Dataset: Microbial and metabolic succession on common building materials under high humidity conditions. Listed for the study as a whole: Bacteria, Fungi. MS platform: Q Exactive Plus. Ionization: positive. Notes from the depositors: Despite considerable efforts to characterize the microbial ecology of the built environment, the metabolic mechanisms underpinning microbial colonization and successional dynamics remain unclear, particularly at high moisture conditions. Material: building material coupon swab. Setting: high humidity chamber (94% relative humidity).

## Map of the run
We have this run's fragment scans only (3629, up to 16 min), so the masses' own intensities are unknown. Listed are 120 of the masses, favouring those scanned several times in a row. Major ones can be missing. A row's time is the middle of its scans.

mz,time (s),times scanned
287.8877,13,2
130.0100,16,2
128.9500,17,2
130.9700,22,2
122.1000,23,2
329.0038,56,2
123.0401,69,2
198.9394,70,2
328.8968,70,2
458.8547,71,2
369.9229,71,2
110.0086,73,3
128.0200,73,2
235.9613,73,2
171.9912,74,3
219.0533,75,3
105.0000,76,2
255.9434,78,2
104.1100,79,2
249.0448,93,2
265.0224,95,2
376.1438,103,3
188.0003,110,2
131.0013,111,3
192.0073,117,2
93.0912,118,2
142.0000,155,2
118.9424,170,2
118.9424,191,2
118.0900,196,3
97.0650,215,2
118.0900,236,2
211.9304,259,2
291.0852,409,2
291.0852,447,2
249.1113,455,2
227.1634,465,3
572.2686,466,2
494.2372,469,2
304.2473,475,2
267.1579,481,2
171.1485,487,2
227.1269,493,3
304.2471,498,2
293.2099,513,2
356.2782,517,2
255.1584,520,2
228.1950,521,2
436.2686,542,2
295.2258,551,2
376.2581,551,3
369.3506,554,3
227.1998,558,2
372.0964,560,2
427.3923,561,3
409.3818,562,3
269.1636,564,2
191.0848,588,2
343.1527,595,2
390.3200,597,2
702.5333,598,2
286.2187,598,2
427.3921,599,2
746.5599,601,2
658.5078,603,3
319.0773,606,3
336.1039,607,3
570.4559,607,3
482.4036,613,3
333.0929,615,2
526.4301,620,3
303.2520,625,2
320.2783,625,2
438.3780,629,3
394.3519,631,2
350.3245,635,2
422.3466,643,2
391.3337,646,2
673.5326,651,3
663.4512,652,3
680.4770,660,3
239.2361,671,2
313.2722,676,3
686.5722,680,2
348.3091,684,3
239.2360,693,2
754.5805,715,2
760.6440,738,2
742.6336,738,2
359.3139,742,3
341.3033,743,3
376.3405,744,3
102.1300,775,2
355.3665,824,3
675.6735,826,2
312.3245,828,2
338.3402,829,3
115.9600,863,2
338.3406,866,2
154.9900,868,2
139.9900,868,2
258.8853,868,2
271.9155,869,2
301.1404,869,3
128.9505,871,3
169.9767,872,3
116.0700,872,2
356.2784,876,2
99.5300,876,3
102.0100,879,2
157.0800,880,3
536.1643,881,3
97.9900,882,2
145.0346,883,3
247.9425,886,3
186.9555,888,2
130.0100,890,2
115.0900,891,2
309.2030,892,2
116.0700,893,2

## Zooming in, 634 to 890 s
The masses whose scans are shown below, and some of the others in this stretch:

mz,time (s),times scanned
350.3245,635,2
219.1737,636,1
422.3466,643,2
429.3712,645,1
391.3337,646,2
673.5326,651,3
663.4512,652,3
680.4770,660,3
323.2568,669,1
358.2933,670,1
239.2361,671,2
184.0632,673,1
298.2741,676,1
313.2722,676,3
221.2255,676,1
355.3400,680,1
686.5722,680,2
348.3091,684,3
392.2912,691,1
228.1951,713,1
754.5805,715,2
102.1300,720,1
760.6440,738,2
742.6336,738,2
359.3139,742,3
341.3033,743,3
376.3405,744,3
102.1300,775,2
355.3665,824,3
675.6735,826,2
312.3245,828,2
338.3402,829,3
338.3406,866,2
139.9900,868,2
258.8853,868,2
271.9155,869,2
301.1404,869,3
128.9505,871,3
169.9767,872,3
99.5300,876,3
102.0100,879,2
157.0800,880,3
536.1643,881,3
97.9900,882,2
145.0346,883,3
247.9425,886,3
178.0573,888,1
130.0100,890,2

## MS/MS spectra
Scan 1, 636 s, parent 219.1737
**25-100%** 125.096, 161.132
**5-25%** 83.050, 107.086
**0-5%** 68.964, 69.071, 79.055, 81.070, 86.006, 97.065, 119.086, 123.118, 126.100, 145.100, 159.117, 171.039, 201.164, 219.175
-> The ion is C15H23O+. (p = 1.00).
Peak formulas, by exact mass:
  83.050: C5H7O+
  107.086: C8H11+
  125.096: C8H13O+ (C7H10 lost)
  159.117: C12H15+ (C3H8O lost)
  161.132: C12H17+ (C3H6O lost)
  219.175: C15H23O+ precursor

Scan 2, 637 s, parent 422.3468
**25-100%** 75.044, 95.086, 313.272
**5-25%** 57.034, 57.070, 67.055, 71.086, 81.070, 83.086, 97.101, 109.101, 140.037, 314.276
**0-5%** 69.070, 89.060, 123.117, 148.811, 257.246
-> Likely formula C22H44O6 ([M+NH4]+, ion C22H48NO6+). (p = 0.99).
Peak formulas, by exact mass:
  57.034: C3H5O+
  57.070: C4H9+
  67.055: C5H7+
  69.070: C5H9+
  71.086: C5H11+
  75.044: C3H7O2+
  81.070: C6H9+
  83.086: C6H11+
  95.086: C7H11+
  97.101: C7H13+
  109.101: C8H13+
  257.246: C16H33O2+
  313.272: C19H37O3+
Chance of each structure for C22H44O6 [M+NH4]+:
  [3-(2,3-dihydroxypropoxy)-2-hydroxypropyl] hexadecanoate, CCCCCCCCCCCCCCCC(=O)OCC(O)COCC(O)CO 0.42
  CC(C)CCCCCCCCCCCCC(=O)OCC(O)COCC(O)CO 0.05
  CCCCCCCCCCCCCCCC(=O)OC(CO)COCC(O)CO (in silico) 0.05
  [2-(2,3-dihydroxypropoxy)-3-hydroxypropyl] hexadecanoate, CCCCCCCCCCCCCCCC(=O)OCC(CO)OCC(O)CO 0.04
  something else 0.44

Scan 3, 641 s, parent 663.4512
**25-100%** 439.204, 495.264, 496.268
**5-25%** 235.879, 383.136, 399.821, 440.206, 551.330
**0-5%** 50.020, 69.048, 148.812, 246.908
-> Likely Tris(2,4-di-tert-butylphenyl)phosphate, CC(C)(C)c1ccc(OP(=O)(Oc2ccc(C(C)(C)C)cc2C(C)(C)C)Oc2ccc(C(C)(C)C)cc2C(C)(C)C)c(C(C)(C)C)c1 or a close isomer (C42H63O4P, [M+H]+). (p = 0.72).
Peak formulas, by exact mass:
  439.204: C26H32O4P+
  495.264: C30H40O4P+
  551.330: C34H48O4P+
Chance of each structure for C42H63O4P [M+H]+:
  Tris(2,4-di-tert-butylphenyl)phosphate, CC(C)(C)c1ccc(OP(=O)(Oc2ccc(C(C)(C)C)cc2C(C)(C)C)Oc2ccc(C(C)(C)C)cc2C(C)(C)C)c(C(C)(C)C)c1 0.40
  something else 0.60

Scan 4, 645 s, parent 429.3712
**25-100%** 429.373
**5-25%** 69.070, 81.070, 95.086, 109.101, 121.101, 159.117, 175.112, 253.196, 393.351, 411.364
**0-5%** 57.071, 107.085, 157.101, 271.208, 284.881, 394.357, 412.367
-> The ion is C29H49O2+. (p = 0.99).
Peak formulas, by exact mass:
  57.071: C4H9+
  69.070: C5H9+
  81.070: C6H9+
  95.086: C7H11+
  107.085: C8H11+
  109.101: C8H13+
  121.101: C9H13+
  157.101: C12H13+
  159.117: C12H15+
  175.112: C12H15O+
  393.351: C29H45+ (2 H2O lost)
  411.364: C29H47O+ (H2O lost)
  429.373: C29H49O2+ precursor

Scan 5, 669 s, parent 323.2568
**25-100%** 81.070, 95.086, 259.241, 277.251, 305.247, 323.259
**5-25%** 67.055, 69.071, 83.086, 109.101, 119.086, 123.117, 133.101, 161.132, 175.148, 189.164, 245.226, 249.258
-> The ion is C20H35O3+. (p = 1.00).
Peak formulas, by exact mass:
  67.055: C5H7+
  69.071: C5H9+
  81.070: C6H9+
  83.086: C6H11+
  95.086: C7H11+
  109.101: C8H13+
  119.086: C9H11+
  123.117: C9H15+
  133.101: C10H13+
  161.132: C12H17+
  175.148: C13H19+
  189.164: C14H21+
  245.226: C18H29+ (C2H6O3 lost)
  249.258: C18H33+ (C2H2O3 lost)
  259.241: C19H31+ (CH2O2 + H2O lost)
  277.251: C19H33O+ (CH2O2 lost)
  305.247: C20H33O2+ (H2O lost)
  323.259: C20H35O3+ precursor

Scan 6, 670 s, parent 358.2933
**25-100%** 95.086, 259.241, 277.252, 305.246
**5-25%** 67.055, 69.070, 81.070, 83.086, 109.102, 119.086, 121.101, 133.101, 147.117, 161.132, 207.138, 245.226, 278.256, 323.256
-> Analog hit: Nephrosteranic acid | CCCCCCCCCCCC1OC(=O)C(C)C1C(=O)O | [M+NH4]+ | delta +42.0470 | +C3H6. That gives C20H36O4 ([M+NH4]+). Likely change: C3H6 more (longer chain). The formula is firmer than the structure.
Peak formulas, by exact mass:
  67.055: C5H7+
  69.070: C5H9+
  81.070: C6H9+
  83.086: C6H11+
  95.086: C7H11+
  109.102: C8H13+
  119.086: C9H11+
  121.101: C9H13+
  133.101: C10H13+
  147.117: C11H15+
  161.132: C12H17+
  259.241: C19H31+
  277.252: C19H33O+
  305.246: C20H33O2+ (2 H2O + NH3 lost)
  323.256: C20H35O3+ (H2O + NH3 lost)

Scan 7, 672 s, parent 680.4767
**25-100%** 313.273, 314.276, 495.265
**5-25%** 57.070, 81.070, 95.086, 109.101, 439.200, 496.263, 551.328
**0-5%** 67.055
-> Small ions: 109.101 C8H13+, 95.086 C7H11+, 81.070 C6H9+, 57.070 C4H9+. Formula: undetermined. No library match.

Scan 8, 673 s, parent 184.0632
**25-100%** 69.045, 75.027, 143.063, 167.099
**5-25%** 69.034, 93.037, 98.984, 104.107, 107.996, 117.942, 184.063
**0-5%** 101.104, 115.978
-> Small ions: 104.107 C5H14NO+, 69.045 C3H5N2+. Formula: undetermined. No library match.

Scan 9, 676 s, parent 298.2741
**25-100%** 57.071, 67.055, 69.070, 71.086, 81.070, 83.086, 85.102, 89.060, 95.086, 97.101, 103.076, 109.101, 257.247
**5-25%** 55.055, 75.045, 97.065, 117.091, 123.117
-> The ion is C18H36NO2+. (p = 1.00).
Peak formulas, by exact mass:
  55.055: C4H7+
  57.071: C4H9+
  67.055: C5H7+
  69.070: C5H9+
  71.086: C5H11+
  75.045: C3H7O2+
  81.070: C6H9+
  83.086: C6H11+
  85.102: C6H13+
  95.086: C7H11+
  97.065: C6H9O+
  97.101: C7H13+
  103.076: C5H11O2+
  109.101: C8H13+
  117.091: C6H13O2+
  123.117: C9H15+
  257.247: C16H33O2+ (C2H3N lost)

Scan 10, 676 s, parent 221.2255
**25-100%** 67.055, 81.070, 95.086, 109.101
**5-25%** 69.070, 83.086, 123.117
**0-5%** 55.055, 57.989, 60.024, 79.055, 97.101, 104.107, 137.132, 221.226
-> The ion is C16H29+. (p = 1.00).
Peak formulas, by exact mass:
  67.055: C5H7+
  69.070: C5H9+
  81.070: C6H9+
  83.086: C6H11+
  95.086: C7H11+
  109.101: C8H13+
  123.117: C9H15+ (C7H14 lost)
  221.226: C16H29+ precursor

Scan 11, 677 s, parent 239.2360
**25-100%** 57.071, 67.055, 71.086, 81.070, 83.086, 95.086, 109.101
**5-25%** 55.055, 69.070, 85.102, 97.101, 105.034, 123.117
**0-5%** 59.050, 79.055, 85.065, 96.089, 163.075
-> The ion is C16H31O+. (p = 1.00).
Peak formulas, by exact mass:
  55.055: C4H7+
  57.071: C4H9+
  67.055: C5H7+
  69.070: C5H9+
  71.086: C5H11+
  79.055: C6H7+
  81.070: C6H9+
  83.086: C6H11+
  85.102: C6H13+
  95.086: C7H11+
  97.101: C7H13+
  109.101: C8H13+
  123.117: C9H15+

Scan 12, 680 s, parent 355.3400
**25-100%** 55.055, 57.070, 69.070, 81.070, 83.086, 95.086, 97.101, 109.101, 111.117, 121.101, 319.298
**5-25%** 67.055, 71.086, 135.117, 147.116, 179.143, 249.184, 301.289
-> Best ion formula, uncertain: C22H44NO2+. What was isolated is the M+1 isotope of that ion. (p = 0.60)

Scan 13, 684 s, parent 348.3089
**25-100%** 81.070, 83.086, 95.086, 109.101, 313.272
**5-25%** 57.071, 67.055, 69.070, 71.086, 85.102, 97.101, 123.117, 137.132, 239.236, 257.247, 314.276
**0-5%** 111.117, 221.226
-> Level 3: C19H38O4 | [M+NH4]+ | MG 16:0 or isomer.
Peak formulas, by exact mass:
  71.086: C5H11+
  81.070: C6H9+
  83.086: C6H11+
  85.102: C6H13+
  95.086: C7H11+
  97.101: C7H13+
  109.101: C8H13+
  111.117: C8H15+
  123.117: C9H15+
  137.132: C10H17+
  239.236: C16H31O+
  257.247: C16H33O2+ (C3H9NO2 lost)
  313.272: C19H37O3+ (H2O + NH3 lost)

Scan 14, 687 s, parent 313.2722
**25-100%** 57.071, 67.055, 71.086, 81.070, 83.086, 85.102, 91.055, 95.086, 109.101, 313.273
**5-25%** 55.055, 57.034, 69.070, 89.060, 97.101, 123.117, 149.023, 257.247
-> The ion is C19H37O3+. (p = 1.00).
Peak formulas, by exact mass:
  55.055: C4H7+
  57.034: C3H5O+
  57.071: C4H9+
  67.055: C5H7+
  69.070: C5H9+
  71.086: C5H11+
  81.070: C6H9+
  83.086: C6H11+
  85.102: C6H13+
  91.055: C7H7+
  95.086: C7H11+
  97.101: C7H13+
  109.101: C8H13+
  123.117: C9H15+
  257.247: C16H33O2+ (C3H4O lost)
  313.273: C19H37O3+ precursor

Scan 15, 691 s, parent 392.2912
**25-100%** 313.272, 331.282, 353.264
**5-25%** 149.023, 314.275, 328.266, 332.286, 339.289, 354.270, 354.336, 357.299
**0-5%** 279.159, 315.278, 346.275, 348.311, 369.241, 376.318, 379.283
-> Formula candidates: C20H43NO4P+, score 0.22. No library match.

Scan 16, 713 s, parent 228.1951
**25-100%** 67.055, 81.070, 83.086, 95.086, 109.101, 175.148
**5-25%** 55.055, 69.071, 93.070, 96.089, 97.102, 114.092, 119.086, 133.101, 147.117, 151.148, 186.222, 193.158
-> The ion is C13H26NO2+. (p = 1.00).
Peak formulas, by exact mass:
  55.055: C4H7+
  67.055: C5H7+
  69.071: C5H9+
  81.070: C6H9+
  83.086: C6H11+
  93.070: C7H9+
  95.086: C7H11+
  97.102: C7H13+
  109.101: C8H13+
  114.092: C6H12NO+
  119.086: C9H11+
  133.101: C10H13+
  147.117: C11H15+
  151.148: C11H19+ (C2H7NO2 lost)
  175.148: C13H19+ (2 H2O + NH3 lost)
  193.158: C13H21O+ (H2O + NH3 lost)

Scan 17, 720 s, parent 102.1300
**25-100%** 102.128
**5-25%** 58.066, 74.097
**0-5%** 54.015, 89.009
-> Likely formula C6H15N ([M+H]+, ion C6H16N+). (p = 0.90).
Peak formulas, by exact mass:
  58.066: C3H8N+ (C3H8 lost)
  74.097: C4H12N+ (C2H4 lost)
  102.128: C6H16N+ precursor
Chance of each structure for C6H15N [M+H]+:
  Triethylamine, CCN(CC)CC 0.12
  hexylamine, CCCCCCN 0.11
  something else 0.77

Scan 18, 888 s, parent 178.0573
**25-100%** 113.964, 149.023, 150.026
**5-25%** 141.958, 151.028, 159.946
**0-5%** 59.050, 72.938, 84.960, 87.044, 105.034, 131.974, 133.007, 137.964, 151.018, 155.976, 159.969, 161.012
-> Best ion formula, uncertain: C10H9O3+. What was isolated is the M+1 isotope of that ion.

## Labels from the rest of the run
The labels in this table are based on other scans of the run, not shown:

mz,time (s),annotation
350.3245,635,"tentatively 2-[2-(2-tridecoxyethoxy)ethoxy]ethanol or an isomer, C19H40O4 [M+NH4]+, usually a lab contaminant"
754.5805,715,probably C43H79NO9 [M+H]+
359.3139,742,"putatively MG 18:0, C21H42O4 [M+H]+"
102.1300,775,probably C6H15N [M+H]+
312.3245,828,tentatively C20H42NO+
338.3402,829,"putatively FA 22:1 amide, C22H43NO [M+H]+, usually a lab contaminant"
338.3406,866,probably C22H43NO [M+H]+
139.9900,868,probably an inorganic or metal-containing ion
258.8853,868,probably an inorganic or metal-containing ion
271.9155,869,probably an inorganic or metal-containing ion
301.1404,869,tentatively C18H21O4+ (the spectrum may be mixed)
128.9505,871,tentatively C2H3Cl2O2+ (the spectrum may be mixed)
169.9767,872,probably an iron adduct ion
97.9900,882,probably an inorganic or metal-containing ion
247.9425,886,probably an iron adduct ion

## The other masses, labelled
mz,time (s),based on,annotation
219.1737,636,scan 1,C15H23O+
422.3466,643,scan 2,probably C22H44O6 [M+NH4]+
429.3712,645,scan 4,C29H49O2+
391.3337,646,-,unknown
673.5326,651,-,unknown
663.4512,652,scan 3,"likely Tris(2,4-di-tert-butylphenyl)phosphate or an isomer, C42H63O4P [M+H]+, usually a lab contaminant"
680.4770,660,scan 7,unknown
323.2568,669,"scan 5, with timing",probably [M+H-H2O]+ of the molecule that gives 358.2933 (C20H36O4)
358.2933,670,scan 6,probably C20H36O4 [M+NH4]+
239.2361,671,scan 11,C16H31O+
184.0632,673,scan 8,unknown
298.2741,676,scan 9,C18H36NO2+
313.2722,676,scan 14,C19H37O3+
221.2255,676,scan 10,C16H29+
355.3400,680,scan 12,perhaps an isotope peak of C22H44NO2+
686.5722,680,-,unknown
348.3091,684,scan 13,"tentatively MG 16:0 or an isomer, C19H38O4 [M+NH4]+"
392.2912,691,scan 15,unknown
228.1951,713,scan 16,C13H26NO2+
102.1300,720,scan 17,probably C6H15N [M+H]+
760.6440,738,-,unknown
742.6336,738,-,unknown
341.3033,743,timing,probably [M+H-H2O]+ of the molecule that gives 359.3139 (putatively MG 18:0)
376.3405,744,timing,probably [M+NH4]+ of the molecule that gives 359.3139 (putatively MG 18:0)
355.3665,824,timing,"probably [M+NH4]+ of the molecule that gives 338.3402 (putatively FA 22:1 amide), usually a lab contaminant"
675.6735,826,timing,"probably [2M+H]+ of the molecule that gives 338.3402 (putatively FA 22:1 amide), usually a lab contaminant"
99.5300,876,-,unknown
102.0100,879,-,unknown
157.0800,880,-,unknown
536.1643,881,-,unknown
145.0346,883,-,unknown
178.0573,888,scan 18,perhaps an isotope peak of C10H9O3+
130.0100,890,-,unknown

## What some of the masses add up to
- At 670 s, 2 masses probably come from one molecule, C20H36O4: 358.2933 [M+NH4]+ and 323.2568 [M+H-H2O]+.
- At 742 s, 3 masses probably come from one molecule, putatively MG 18:0 (C21H42O4): 359.3139 [M+H]+, 376.3405 [M+NH4]+ and 341.3033 [M+H-H2O]+.
- At 829 s, 3 masses probably come from one molecule, putatively FA 22:1 amide (C22H43NO), usually a lab contaminant: 338.3402 [M+H]+, 355.3665 [M+NH4]+ and 675.6735 [2M+H]+.